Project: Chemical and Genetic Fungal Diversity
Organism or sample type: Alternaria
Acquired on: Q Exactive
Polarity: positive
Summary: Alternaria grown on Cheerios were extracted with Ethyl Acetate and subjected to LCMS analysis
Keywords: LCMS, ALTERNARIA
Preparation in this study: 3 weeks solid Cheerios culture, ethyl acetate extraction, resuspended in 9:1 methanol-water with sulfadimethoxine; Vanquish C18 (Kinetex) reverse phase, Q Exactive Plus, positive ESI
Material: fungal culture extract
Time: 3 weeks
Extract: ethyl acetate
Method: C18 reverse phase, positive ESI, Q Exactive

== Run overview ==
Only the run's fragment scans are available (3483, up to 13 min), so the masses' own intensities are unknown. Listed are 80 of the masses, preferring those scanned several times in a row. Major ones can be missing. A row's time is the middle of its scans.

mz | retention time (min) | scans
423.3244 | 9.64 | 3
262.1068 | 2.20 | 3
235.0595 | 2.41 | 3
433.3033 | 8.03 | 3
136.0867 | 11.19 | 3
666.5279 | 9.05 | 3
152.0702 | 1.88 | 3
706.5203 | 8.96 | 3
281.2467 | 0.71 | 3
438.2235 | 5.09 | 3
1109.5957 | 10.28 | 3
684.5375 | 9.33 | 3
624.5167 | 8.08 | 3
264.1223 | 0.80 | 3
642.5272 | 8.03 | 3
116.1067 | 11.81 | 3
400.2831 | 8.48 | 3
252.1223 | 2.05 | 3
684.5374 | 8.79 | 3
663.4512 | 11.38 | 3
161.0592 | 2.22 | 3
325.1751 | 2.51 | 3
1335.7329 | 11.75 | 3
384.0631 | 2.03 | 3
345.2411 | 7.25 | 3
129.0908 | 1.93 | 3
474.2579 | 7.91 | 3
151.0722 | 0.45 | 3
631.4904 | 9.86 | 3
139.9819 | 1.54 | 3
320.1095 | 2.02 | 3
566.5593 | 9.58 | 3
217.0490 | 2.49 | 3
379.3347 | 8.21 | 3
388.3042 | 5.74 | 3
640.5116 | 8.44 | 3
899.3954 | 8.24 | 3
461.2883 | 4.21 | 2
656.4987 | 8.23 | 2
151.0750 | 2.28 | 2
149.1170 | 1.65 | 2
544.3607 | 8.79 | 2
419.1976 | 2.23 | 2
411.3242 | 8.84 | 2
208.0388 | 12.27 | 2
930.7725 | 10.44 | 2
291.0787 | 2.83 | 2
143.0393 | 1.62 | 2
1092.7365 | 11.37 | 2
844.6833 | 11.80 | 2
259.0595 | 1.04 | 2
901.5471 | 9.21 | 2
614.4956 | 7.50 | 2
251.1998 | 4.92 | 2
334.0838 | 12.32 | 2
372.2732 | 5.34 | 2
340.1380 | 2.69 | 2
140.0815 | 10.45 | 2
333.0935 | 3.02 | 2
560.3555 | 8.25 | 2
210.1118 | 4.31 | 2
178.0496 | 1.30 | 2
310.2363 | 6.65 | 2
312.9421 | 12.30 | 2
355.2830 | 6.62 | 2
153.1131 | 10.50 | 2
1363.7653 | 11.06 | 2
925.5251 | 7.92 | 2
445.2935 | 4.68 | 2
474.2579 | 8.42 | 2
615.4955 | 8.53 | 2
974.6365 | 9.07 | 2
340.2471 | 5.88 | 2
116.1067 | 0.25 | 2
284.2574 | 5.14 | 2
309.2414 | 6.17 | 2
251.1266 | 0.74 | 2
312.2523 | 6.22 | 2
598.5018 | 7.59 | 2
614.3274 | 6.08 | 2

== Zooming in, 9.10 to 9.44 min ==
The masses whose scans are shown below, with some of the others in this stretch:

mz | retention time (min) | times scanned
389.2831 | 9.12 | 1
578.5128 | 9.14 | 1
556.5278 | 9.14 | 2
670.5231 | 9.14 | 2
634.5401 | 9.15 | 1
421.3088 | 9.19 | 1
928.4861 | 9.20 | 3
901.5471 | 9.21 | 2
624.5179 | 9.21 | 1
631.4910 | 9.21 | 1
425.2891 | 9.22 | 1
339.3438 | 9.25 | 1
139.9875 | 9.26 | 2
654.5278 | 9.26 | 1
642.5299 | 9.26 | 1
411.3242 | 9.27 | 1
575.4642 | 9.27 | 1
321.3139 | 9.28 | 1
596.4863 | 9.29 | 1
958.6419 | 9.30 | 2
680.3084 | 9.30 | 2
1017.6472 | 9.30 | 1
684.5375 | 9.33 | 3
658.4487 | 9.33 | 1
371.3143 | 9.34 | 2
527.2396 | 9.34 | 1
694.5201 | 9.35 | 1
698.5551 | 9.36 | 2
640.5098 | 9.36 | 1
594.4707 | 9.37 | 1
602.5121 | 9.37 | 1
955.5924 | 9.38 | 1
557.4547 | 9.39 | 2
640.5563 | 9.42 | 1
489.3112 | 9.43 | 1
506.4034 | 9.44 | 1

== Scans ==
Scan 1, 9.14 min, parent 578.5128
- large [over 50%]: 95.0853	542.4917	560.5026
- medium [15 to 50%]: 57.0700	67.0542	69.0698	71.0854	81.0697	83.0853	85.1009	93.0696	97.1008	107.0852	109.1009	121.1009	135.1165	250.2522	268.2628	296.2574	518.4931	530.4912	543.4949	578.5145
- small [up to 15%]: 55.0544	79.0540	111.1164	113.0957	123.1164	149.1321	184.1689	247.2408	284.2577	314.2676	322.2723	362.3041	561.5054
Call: The ion is C36H68NO4+.
Annotated peaks: 578.5145: C36H68NO4+ (precursor) | 560.5026: C36H66NO3+ loss of H2O | 542.4917: C36H64NO2+ loss of 2 H2O | 530.4912: C35H64NO2+ loss of CH4O2 | 518.4931: C34H64NO2+ loss of C2H4O2 | 362.3041: C23H40NO2+ | 322.2723: C20H36NO2+ | 314.2676: C18H36NO3+ | 296.2574: C18H34NO2+ | 284.2577: C17H34NO2+ | 268.2628: C17H34NO+ | 250.2522: C17H32N+ | 247.2408: C18H31+ | 184.1689: C11H22NO+ | 149.1321: C11H17+ | 135.1165: C10H15+ | 123.1164: C9H15+ | 113.0957: C7H13O+ | 111.1164: C8H15+ | 109.1009: C8H13+ | 107.0852: C8H11+ | 97.1008: C7H13+ | 95.0853: C7H11+ | 93.0696: C7H9+ | 85.1009: C6H13+ | 83.0853: C6H11+ | 81.0697: C6H9+ | 79.0540: C6H7+ | 71.0854: C5H11+ | 69.0698: C5H9+ | 67.0542: C5H7+ | 57.0700: C4H9+ | 55.0544: C4H7+

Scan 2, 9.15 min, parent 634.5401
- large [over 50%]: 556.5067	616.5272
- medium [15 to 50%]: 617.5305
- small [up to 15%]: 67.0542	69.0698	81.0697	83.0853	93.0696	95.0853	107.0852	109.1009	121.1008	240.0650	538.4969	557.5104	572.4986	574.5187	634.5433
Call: Best ion formula, uncertain: C39H72NO5+.
Annotated peaks: 634.5433: C39H72NO5+ (precursor) | 616.5272: C39H70NO4+ loss of H2O | 574.5187: C37H68NO3+ loss of C2H4O2 | 556.5067: C37H66NO2+ loss of C2H6O3 | 538.4969: C37H64NO+ | 109.1009: C8H13+ | 107.0852: C8H11+ | 95.0853: C7H11+ | 93.0696: C7H9+ | 83.0853: C6H11+ | 81.0697: C6H9+ | 69.0698: C5H9+ | 67.0542: C5H7+

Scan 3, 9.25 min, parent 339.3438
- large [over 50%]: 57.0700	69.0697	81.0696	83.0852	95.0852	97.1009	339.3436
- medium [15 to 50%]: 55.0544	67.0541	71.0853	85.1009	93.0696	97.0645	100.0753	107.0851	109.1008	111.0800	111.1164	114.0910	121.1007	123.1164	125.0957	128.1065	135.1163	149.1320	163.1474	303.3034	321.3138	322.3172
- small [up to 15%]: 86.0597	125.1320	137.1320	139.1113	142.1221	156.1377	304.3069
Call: Likely formula C22H43NO ([M+H]+, ion C22H44NO+). The selected precursor is its M+1 isotope peak.

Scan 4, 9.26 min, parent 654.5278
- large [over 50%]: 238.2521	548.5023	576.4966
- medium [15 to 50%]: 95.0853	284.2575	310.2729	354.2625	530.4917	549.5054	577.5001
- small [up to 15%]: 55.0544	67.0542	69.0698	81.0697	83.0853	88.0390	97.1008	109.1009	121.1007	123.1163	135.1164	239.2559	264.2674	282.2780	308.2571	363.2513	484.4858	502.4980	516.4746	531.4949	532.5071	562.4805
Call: Likely formula C38H71NO7 ([M+H]+, ion C38H72NO7+).
Annotated peaks: 576.4966: C36H66NO4+ loss of C2H6O3 | 562.4805: C35H64NO4+ loss of C3H8O3 | 548.5023: C35H66NO3+ | 532.5071: C35H66NO2+ | 530.4917: C35H64NO2+ | 516.4746: C34H62NO2+ | 502.4980: C34H64NO+ | 484.4858: C34H62N+ | 354.2625: C20H36NO4+ | 310.2729: C19H36NO2+ | 308.2571: C19H34NO2+ | 284.2575: C17H34NO2+ | 282.2780: C18H36NO+ | 264.2674: C18H34N+ | 238.2521: C16H32N+ | 135.1164: C10H15+ | 123.1163: C9H15+ | 109.1009: C8H13+ | 97.1008: C7H13+ | 95.0853: C7H11+ | 88.0390: C3H6NO2+ | 83.0853: C6H11+ | 81.0697: C6H9+ | 69.0698: C5H9+ | 67.0542: C5H7+ | 55.0544: C4H7+

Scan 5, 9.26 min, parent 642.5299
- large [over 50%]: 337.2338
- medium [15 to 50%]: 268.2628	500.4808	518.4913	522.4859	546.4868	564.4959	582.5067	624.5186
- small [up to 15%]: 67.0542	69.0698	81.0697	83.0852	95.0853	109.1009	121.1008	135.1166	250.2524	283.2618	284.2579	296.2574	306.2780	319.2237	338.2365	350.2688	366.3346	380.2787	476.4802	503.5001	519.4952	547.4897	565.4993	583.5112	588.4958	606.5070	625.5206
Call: Best ion formula, uncertain: C37H72NO7+.
Annotated peaks: 624.5186: C37H70NO6+ loss of H2O | 606.5070: C37H68NO5+ loss of 2 H2O | 588.4958: C37H66NO4+ loss of 3 H2O | 582.5067: C35H68NO5+ loss of C2H4O2 | 564.4959: C35H66NO4+ loss of C2H6O3 | 546.4868: C35H64NO3+ | 522.4859: C33H64NO3+ | 518.4913: C34H64NO2+ | 500.4808: C34H62NO+ | 476.4802: C32H62NO+ | 366.3346: C23H44NO2+ | 350.2688: C21H36NO3+ | 306.2780: C20H36NO+ | 296.2574: C18H34NO2+ | 284.2579: C17H34NO2+ | 283.2618: C18H35O2+ | 268.2628: C17H34NO+ | 250.2524: C17H32N+ | 135.1166: C10H15+ | 109.1009: C8H13+ | 95.0853: C7H11+ | 83.0852: C6H11+ | 81.0697: C6H9+ | 69.0698: C5H9+ | 67.0542: C5H7+

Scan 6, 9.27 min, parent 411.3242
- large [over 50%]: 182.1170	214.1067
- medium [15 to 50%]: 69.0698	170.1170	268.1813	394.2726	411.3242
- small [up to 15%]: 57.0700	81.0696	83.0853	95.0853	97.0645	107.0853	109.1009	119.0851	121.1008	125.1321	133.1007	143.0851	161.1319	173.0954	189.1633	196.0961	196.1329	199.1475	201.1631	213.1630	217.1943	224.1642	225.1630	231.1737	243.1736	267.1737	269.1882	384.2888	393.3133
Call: The ion is C28H43O2+. A better scan would help confirm this. Much of the strong signal is not assigned to this ion.

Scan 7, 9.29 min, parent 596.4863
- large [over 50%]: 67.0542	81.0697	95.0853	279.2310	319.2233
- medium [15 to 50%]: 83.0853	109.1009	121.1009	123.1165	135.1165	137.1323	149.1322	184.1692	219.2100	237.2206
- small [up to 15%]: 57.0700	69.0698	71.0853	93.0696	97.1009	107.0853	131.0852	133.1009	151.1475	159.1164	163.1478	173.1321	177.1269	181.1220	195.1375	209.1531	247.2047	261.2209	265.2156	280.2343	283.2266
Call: Best ion formula, uncertain: C35H66NO6+.
Annotated peaks: 283.2266: C17H31O3+ | 279.2310: C18H31O2+ | 265.2156: C17H29O2+ | 261.2209: C18H29O+ | 247.2047: C17H27O+ | 237.2206: C16H29O+ | 219.2100: C16H27+ | 209.1531: C13H21O2+ | 195.1375: C12H19O2+ | 184.1692: C11H22NO+ | 181.1220: C11H17O2+ | 177.1269: C12H17O+ | 173.1321: C13H17+ | 163.1478: C12H19+ | 159.1164: C12H15+ | 151.1475: C11H19+ | 149.1322: C11H17+ | 137.1323: C10H17+ | 135.1165: C10H15+ | 133.1009: C10H13+ | 131.0852: C10H11+ | 123.1165: C9H15+ | 109.1009: C8H13+ | 107.0853: C8H11+ | 97.1009: C7H13+ | 95.0853: C7H11+ | 93.0696: C7H9+ | 83.0853: C6H11+ | 81.0697: C6H9+ | 71.0853: C5H11+ | 69.0698: C5H9+ | 67.0542: C5H7+ | 57.0700: C4H9+

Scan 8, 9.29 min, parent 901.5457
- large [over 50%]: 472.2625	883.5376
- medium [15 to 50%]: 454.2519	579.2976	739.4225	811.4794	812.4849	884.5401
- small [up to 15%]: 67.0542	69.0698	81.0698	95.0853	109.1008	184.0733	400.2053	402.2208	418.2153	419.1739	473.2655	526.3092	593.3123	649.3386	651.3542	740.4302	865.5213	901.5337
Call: Mass differences fit H2O to 883.5376. By mass alone: 81.0698 C6H9+, 67.0542 C5H7+.

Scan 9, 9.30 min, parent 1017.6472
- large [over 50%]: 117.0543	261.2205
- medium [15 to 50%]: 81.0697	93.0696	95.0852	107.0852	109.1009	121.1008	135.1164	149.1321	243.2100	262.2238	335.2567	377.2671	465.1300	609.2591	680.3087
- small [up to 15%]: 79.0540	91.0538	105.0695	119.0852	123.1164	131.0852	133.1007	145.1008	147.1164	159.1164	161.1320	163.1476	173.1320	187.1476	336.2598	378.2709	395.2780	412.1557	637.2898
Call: By mass alone: 173.1320 C13H17+, 163.1476 C12H19+, 161.1320 C12H17+, 159.1164 C12H15+, 149.1321 C11H17+, 147.1164 C11H15+, 145.1008 C11H13+, 135.1164 C10H15+, 133.1007 C10H13+, 131.0852 C10H11+, 123.1164 C9H15+, 119.0852 C9H11+, 117.0543 C5H9O3+, 109.1009 C8H13+, 107.0852 C8H11+, 105.0695 C8H9+, 95.0852 C7H11+, 93.0696 C7H9+, 91.0538 C7H7+, 81.0697 C6H9+, 79.0540 C6H7+.

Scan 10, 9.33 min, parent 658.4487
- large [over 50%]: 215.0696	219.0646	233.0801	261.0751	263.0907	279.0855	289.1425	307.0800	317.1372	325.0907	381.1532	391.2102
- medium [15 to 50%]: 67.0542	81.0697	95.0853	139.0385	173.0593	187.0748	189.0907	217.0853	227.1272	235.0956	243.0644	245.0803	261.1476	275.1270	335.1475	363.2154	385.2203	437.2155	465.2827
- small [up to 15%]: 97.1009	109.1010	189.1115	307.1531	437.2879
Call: By mass alone: 139.0385 C7H7O3+, 109.1010 C8H13+, 97.1009 C7H13+, 95.0853 C7H11+, 81.0697 C6H9+, 67.0542 C5H7+.

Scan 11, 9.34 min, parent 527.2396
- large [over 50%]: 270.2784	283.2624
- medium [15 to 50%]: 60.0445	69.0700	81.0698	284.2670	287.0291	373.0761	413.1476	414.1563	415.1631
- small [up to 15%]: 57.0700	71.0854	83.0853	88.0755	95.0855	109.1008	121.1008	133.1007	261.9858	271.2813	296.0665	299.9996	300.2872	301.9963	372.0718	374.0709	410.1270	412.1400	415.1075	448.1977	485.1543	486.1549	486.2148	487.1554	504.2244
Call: By mass alone: 133.1007 C10H13+, 109.1008 C8H13+, 95.0855 C7H11+, 88.0755 C4H10NO+, 83.0853 C6H11+, 81.0698 C6H9+, 71.0854 C5H11+, 69.0700 C5H9+, 60.0445 C2H6NO+, 57.0700 C4H9+.

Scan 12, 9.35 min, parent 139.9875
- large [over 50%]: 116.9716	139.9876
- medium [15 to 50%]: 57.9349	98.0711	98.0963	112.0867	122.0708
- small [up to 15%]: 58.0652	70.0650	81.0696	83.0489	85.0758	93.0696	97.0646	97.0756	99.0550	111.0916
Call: Unassigned.

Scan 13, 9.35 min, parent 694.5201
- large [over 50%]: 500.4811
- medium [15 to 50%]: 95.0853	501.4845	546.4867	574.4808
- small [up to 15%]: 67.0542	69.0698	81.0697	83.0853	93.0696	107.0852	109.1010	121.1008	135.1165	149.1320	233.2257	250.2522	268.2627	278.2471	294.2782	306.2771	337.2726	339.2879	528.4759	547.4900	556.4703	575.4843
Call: A weak lead: HexCer 34:4;O2, C40H71NO8, [M+H]+. A better scan would help confirm this.
Annotated peaks: 574.4808: C36H64NO4+ | 556.4703: C36H62NO3+ | 546.4867: C35H64NO3+ | 528.4759: C35H62NO2+ | 500.4811: C34H62NO+ | 339.2879: C21H39O3+ | 337.2726: C21H37O3+ | 294.2782: C19H36NO+ | 278.2471: C18H32NO+ | 268.2627: C17H34NO+ | 250.2522: C17H32N+ | 233.2257: C17H29+ | 149.1320: C11H17+ | 135.1165: C10H15+ | 109.1010: C8H13+ | 107.0852: C8H11+ | 95.0853: C7H11+ | 93.0696: C7H9+ | 83.0853: C6H11+ | 81.0697: C6H9+ | 69.0698: C5H9+ | 67.0542: C5H7+

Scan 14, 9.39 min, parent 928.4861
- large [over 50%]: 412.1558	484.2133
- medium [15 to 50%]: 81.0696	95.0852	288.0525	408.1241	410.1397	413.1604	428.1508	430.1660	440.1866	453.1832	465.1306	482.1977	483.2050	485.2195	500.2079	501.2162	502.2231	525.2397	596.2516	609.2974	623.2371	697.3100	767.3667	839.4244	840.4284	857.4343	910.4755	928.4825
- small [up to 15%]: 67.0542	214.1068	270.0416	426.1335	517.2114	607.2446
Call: Mass differences fit H2O to 910.4755. By mass alone: 95.0852 C7H11+, 81.0696 C6H9+, 67.0542 C5H7+.

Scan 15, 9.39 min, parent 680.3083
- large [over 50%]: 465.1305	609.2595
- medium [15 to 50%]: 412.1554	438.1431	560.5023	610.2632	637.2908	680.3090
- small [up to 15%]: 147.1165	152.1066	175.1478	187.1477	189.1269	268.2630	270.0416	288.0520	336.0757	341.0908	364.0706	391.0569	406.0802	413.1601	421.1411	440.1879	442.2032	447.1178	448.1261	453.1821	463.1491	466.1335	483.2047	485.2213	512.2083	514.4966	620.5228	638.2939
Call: By mass alone: 152.1066 C9H14NO+, 147.1165 C11H15+.

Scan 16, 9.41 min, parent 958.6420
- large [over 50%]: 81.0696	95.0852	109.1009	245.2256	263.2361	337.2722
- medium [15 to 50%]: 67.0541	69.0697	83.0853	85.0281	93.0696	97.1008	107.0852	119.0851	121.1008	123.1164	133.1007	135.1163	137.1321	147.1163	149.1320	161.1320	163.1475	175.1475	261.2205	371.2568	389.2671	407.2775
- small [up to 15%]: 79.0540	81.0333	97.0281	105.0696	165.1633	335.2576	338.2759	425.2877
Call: By mass alone: 165.1633 C12H21+, 163.1475 C12H19+, 161.1320 C12H17+, 149.1320 C11H17+, 147.1163 C11H15+, 137.1321 C10H17+, 135.1163 C10H15+, 133.1007 C10H13+, 123.1164 C9H15+, 119.0851 C9H11+, 109.1009 C8H13+, 107.0852 C8H11+, 105.0696 C8H9+, 97.1008 C7H13+, 97.0281 C5H5O2+, 95.0852 C7H11+, 93.0696 C7H9+, 85.0281 C4H5O2+, 83.0853 C6H11+, 81.0696 C6H9+, 81.0333 C5H5O+, 79.0540 C6H7+, 69.0697 C5H9+, 67.0541 C5H7+.

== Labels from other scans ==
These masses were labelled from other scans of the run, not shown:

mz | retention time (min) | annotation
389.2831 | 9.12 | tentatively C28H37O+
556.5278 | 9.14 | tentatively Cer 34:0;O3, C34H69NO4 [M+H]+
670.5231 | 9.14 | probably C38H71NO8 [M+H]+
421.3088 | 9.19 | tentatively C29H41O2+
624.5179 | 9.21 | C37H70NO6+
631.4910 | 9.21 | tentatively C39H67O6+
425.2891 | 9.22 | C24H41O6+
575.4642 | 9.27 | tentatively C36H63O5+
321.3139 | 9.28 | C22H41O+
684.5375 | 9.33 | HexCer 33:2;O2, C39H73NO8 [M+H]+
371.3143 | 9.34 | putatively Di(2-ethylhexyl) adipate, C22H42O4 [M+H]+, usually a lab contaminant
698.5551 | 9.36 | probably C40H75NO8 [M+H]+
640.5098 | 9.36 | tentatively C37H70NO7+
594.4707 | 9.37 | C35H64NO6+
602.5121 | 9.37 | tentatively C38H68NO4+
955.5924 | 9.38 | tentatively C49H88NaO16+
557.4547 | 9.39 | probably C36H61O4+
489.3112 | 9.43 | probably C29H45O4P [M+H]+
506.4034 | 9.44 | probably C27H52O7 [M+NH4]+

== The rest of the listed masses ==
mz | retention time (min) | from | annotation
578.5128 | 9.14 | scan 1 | C36H68NO4+
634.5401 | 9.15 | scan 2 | tentatively C39H72NO5+
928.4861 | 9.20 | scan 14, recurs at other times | unlabelled (perhaps background, or a peak's tail)
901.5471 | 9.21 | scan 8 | unlabelled
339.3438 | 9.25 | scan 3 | perhaps an isotope peak of C22H44NO+
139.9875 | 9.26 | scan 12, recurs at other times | unlabelled (perhaps background, or a peak's tail)
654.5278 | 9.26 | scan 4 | probably C38H71NO7 [M+H]+
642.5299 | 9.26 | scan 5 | tentatively C37H72NO7+
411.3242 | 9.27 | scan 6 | probably C28H43O2+ (the spectrum may be mixed)
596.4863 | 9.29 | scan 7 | tentatively C35H66NO6+
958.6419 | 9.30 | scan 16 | unlabelled
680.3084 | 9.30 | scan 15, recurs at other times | unlabelled (perhaps background, or a peak's tail)
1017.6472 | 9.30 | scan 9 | unlabelled
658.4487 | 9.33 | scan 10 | unlabelled
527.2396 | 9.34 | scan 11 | unlabelled
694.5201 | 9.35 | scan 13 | tentatively HexCer 34:4;O2, C40H71NO8 [M+H]+
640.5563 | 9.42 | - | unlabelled